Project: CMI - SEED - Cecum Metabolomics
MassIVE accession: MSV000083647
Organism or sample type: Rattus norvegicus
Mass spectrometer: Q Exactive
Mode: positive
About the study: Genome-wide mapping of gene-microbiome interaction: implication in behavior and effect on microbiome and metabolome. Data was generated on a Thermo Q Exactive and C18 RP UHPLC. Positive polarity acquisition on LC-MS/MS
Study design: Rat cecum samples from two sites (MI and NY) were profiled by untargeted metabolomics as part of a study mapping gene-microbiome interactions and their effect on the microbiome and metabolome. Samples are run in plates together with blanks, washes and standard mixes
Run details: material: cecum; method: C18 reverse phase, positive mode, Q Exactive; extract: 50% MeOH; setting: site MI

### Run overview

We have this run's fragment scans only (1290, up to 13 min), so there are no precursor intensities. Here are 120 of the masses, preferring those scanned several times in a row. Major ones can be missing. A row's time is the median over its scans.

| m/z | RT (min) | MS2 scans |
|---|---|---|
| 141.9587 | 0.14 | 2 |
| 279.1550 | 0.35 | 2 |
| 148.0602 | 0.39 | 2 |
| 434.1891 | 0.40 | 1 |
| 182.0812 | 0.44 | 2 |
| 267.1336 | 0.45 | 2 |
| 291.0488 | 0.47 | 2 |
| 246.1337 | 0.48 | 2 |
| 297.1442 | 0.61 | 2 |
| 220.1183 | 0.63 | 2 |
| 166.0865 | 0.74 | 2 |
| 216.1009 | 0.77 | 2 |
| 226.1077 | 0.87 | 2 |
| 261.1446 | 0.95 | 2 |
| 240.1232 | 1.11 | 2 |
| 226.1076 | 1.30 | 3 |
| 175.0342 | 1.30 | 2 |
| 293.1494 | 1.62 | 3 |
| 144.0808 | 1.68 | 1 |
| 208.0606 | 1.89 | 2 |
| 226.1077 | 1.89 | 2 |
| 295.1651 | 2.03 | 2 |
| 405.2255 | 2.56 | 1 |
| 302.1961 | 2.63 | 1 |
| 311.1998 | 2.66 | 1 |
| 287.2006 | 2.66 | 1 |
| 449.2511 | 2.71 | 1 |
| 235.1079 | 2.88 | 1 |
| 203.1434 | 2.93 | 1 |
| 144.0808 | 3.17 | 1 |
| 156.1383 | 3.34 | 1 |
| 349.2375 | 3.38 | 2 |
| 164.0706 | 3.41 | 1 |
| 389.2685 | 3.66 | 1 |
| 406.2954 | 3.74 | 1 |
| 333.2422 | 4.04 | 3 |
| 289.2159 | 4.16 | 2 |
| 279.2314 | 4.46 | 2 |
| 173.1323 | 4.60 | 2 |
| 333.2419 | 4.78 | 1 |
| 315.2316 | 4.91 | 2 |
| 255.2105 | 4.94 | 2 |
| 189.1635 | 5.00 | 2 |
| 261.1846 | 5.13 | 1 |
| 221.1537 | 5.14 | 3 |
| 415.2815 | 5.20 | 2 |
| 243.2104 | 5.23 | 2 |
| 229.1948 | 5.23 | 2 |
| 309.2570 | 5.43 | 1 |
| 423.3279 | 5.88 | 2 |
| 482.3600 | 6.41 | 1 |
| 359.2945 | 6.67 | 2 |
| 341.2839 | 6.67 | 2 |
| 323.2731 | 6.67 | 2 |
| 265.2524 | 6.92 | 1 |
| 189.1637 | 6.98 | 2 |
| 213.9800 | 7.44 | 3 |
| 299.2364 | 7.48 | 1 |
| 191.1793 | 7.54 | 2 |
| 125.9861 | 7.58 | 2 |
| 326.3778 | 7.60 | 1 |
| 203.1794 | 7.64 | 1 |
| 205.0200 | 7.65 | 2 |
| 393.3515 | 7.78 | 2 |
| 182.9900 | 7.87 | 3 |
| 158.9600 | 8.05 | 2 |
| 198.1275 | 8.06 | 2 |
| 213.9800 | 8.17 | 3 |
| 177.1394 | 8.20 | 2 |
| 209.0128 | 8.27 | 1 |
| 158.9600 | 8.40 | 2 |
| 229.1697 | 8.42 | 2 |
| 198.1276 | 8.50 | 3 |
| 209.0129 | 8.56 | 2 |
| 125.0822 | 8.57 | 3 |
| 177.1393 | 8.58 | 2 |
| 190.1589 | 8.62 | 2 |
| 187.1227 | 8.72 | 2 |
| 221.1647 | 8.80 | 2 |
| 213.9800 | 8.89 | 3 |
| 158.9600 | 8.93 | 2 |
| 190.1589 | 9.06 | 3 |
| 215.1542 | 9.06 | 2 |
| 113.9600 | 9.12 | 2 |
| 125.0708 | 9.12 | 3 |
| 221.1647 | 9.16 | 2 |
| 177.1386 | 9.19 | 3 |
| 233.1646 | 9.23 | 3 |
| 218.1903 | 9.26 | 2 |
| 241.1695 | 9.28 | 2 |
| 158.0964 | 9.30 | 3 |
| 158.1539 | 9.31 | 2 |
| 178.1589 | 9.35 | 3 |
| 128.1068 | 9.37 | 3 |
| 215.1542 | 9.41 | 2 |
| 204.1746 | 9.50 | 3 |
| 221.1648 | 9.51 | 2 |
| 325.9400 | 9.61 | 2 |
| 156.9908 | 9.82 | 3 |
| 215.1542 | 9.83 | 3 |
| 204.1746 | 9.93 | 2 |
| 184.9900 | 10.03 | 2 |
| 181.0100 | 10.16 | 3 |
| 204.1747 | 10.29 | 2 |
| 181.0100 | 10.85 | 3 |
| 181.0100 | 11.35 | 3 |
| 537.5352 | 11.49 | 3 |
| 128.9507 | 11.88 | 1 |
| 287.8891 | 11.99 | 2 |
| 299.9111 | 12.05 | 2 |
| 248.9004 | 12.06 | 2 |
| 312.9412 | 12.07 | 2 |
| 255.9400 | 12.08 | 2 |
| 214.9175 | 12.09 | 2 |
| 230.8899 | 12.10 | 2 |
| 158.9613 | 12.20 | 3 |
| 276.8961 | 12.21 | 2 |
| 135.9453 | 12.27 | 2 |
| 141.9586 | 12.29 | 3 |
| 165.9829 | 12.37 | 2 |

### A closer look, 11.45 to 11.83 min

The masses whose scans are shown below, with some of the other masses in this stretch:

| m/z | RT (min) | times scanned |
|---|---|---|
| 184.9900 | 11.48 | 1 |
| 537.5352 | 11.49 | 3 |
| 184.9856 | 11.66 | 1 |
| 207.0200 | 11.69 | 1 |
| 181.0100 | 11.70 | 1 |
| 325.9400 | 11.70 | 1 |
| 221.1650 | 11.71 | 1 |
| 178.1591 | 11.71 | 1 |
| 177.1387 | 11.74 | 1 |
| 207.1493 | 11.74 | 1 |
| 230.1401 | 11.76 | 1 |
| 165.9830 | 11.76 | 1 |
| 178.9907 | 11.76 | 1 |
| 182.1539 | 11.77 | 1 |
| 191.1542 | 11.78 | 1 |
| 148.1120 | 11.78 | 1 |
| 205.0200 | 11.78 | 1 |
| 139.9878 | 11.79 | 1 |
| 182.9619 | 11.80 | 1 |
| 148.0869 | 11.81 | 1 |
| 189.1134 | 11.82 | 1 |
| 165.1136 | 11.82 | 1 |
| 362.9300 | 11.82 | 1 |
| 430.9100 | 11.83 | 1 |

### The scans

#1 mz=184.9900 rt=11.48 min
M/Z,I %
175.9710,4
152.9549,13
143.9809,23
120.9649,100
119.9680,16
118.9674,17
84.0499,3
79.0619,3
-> Reads as inorganic or metal-containing ion. Estimated probability 0.80.

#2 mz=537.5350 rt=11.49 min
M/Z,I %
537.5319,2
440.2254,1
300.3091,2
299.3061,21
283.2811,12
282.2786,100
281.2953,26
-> [M+H]+ of C34H68N2O2; a weak lead is N-[2-(hexadecanoylamino)ethyl]hexadecanamide, CCCCCCCCCCCCCCCC(=O)NCCNC(=O)CCCCCCCCCCCCCCC or something close to it. Estimated probability 0.68. Class: Fatty Acyls.
Peaks:
  m/z 281.2953 C18H37N2+
  m/z 282.2786 C18H36NO+
  m/z 299.3061 C18H39N2O+
  m/z 537.5319 precursor

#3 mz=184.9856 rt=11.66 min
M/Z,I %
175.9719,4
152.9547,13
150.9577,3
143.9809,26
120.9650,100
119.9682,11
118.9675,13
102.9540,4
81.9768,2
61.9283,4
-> Reads as inorganic or metal-containing ion. Estimated probability 0.80.

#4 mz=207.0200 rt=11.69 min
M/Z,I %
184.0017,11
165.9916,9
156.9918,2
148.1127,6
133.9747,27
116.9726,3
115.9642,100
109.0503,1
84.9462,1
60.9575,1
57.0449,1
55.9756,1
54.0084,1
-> Reads as inorganic or metal-containing ion. A better scan would help confirm this. Estimated probability 0.78.

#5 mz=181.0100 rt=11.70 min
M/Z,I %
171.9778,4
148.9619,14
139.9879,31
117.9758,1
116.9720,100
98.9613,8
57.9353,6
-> Reads as inorganic or metal-containing ion. Estimated probability 0.80.

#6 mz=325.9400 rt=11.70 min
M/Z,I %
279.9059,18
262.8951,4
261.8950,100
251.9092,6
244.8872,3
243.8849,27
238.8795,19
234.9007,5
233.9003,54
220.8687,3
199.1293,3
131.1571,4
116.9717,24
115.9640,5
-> Reads as inorganic or metal-containing ion. Estimated probability 0.80.

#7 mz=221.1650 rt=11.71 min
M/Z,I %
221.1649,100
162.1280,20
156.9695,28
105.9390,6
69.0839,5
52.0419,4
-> Tentative composition C13H21N2O+.

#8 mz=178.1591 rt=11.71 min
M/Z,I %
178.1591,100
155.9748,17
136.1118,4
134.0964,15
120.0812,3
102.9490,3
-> Likely formula C12H19N ([M+H]+, ion C12H20N+). Estimated probability 0.91.
Peaks:
  m/z 120.0812 C8H10N+
  m/z 134.0964 C9H12N+
  m/z 136.1118 C9H14N+
  m/z 178.1591 precursor
Chance of each structure for C12H19N [M+H]+:
  0.05 5-ethyl-N-methyl-2-propan-2-ylaniline, CCc1ccc(C(C)C)c(NC)c1
  0.05 1,2-diethyl-4,5,6,7-tetrahydroindole, CCc1cc2c(n1CC)CCCC2
  0.04 N-(3-methyl-5-propylcyclopenta-1,4-dien-1-yl)propan-2-imine, CCCC1=CC(C)C=C1N=C(C)C
  0.86 not listed

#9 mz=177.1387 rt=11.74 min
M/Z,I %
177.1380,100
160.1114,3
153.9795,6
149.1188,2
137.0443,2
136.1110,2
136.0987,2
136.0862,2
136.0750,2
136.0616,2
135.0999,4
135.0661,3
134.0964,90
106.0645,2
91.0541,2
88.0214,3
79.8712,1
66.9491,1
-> Likely formula C11H16N2 ([M+H]+, ion C11H17N2+). A better scan would help confirm this. Estimated probability 0.84.
Peaks:
  m/z 134.0964 C9H12N+
  m/z 177.1380 precursor
Chance of each structure for C11H16N2 [M+H]+:
  0.15 1-(3-Methylphenyl)piperazine, Cc1cccc(N2CCNCC2)c1
  0.06 1-(4-methylphenyl)piperazine, Cc1ccc(N2CCNCC2)cc1
  0.79 not listed

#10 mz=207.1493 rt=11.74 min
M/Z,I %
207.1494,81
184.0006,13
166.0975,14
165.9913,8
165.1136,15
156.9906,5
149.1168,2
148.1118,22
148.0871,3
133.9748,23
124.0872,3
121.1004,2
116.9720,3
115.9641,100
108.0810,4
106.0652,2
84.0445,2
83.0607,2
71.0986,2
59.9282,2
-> Tentative composition C12H19N2O+. A better scan would help confirm this. Much of the strong signal is not assigned to this ion.

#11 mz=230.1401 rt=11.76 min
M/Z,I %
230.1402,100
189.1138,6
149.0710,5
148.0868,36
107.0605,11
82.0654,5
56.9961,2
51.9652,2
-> Tentative composition C12H16N5+. Estimated probability 0.66.
Peaks:
  m/z 82.0654 C5H8N+
  m/z 107.0605 C6H7N2+
  m/z 148.0868 C8H10N3+
  m/z 189.1138 C10H13N4+
  m/z 230.1402 precursor

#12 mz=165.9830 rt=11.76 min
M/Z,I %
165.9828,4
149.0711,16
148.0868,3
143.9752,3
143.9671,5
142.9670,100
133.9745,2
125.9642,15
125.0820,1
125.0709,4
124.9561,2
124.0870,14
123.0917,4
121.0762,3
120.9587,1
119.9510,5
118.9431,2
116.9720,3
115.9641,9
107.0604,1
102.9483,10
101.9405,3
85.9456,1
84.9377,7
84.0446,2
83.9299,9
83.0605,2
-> Reads as inorganic or metal-containing ion. A better scan would help confirm this. Estimated probability 0.78.

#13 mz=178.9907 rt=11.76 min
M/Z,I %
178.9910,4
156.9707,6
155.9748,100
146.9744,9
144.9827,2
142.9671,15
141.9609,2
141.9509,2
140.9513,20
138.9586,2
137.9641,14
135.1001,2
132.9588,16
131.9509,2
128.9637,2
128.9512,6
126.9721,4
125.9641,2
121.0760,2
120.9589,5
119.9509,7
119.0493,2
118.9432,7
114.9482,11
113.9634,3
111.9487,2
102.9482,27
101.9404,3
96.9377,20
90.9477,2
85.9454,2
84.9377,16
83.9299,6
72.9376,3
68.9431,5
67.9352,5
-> Reads as inorganic or metal-containing ion. Estimated probability 0.80.

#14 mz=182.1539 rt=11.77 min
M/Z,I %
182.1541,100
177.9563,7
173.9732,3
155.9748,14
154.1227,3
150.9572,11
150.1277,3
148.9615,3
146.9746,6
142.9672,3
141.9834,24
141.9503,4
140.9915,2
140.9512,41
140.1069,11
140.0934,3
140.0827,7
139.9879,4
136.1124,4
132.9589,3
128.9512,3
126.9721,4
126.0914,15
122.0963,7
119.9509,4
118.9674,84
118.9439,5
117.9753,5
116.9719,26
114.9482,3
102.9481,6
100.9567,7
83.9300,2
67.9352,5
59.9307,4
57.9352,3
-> Reads as inorganic or metal-containing ion. A better scan would help confirm this. Estimated probability 0.78.

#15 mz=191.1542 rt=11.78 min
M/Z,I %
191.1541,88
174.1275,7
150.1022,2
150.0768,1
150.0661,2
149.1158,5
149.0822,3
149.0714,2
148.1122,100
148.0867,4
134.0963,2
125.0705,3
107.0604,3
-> Likely formula C12H18N2 ([M+H]+, ion C12H19N2+). Estimated probability 0.89.
Peaks:
  m/z 148.1122 C10H14N+
  m/z 174.1275 C12H16N+
  m/z 191.1541 precursor

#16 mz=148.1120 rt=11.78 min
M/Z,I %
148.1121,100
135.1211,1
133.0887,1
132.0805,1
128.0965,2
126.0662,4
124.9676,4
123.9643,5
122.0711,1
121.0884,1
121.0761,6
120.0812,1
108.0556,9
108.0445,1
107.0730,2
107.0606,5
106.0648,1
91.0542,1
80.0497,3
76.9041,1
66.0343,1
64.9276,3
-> Tentative composition C10H14N+.

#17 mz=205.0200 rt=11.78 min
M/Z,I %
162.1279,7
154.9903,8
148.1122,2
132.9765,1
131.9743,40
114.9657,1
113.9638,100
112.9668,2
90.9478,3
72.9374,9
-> Reads as inorganic or metal-containing ion. Estimated probability 0.80.

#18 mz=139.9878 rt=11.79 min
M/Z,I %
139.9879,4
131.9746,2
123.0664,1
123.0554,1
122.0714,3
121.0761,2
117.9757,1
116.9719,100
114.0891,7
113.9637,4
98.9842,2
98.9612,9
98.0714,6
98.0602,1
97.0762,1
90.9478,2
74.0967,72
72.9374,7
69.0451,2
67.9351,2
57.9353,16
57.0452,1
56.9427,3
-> Reads as inorganic or metal-containing ion. A better scan would help confirm this. Estimated probability 0.78.

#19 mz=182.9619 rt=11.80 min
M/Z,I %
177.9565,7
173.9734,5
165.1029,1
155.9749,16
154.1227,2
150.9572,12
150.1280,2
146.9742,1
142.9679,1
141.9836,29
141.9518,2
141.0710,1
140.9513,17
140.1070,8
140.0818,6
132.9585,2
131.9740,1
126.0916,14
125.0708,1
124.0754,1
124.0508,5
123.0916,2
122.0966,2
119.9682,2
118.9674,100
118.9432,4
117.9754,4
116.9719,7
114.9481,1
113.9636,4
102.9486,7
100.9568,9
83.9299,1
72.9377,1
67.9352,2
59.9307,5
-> Reads as inorganic or metal-containing ion. Estimated probability 0.80.

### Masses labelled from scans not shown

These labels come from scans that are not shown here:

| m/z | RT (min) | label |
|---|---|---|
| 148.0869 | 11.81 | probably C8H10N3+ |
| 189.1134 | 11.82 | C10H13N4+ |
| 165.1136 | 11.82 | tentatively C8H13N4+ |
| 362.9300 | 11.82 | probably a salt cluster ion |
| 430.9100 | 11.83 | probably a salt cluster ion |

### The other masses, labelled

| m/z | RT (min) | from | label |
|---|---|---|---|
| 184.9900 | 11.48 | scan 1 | probably an inorganic or metal-containing ion |
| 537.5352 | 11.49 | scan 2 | tentatively N-[2-(hexadecanoylamino)ethyl]hexadecanamide or an isomer, C34H68N2O2 [M+H]+, usually a lab contaminant |
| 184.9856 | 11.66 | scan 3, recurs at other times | probably an inorganic or metal-containing ion (perhaps background, or a peak's tail) |
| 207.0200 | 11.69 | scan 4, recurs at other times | probably an inorganic or metal-containing ion (perhaps background, or a peak's tail) |
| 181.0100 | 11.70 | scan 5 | probably an inorganic or metal-containing ion |
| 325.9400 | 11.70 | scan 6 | probably an inorganic or metal-containing ion |
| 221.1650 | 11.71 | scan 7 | tentatively C13H21N2O+ |
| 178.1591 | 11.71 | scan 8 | probably C12H19N [M+H]+ |
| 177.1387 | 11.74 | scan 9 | probably C11H16N2 [M+H]+ |
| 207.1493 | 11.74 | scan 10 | tentatively C12H19N2O+ (the spectrum may be mixed) |
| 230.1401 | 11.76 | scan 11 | tentatively C12H16N5+ |
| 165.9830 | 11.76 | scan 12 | probably an inorganic or metal-containing ion |
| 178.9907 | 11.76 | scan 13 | probably an inorganic or metal-containing ion |
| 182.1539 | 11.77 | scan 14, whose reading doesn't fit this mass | not assigned |
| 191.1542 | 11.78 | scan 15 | probably C12H18N2 [M+H]+ |
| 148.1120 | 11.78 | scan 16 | tentatively C10H14N+ |
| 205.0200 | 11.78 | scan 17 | probably an inorganic or metal-containing ion |
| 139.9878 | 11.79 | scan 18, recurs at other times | probably an inorganic or metal-containing ion (perhaps background, or a peak's tail) |
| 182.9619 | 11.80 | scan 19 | probably an inorganic or metal-containing ion |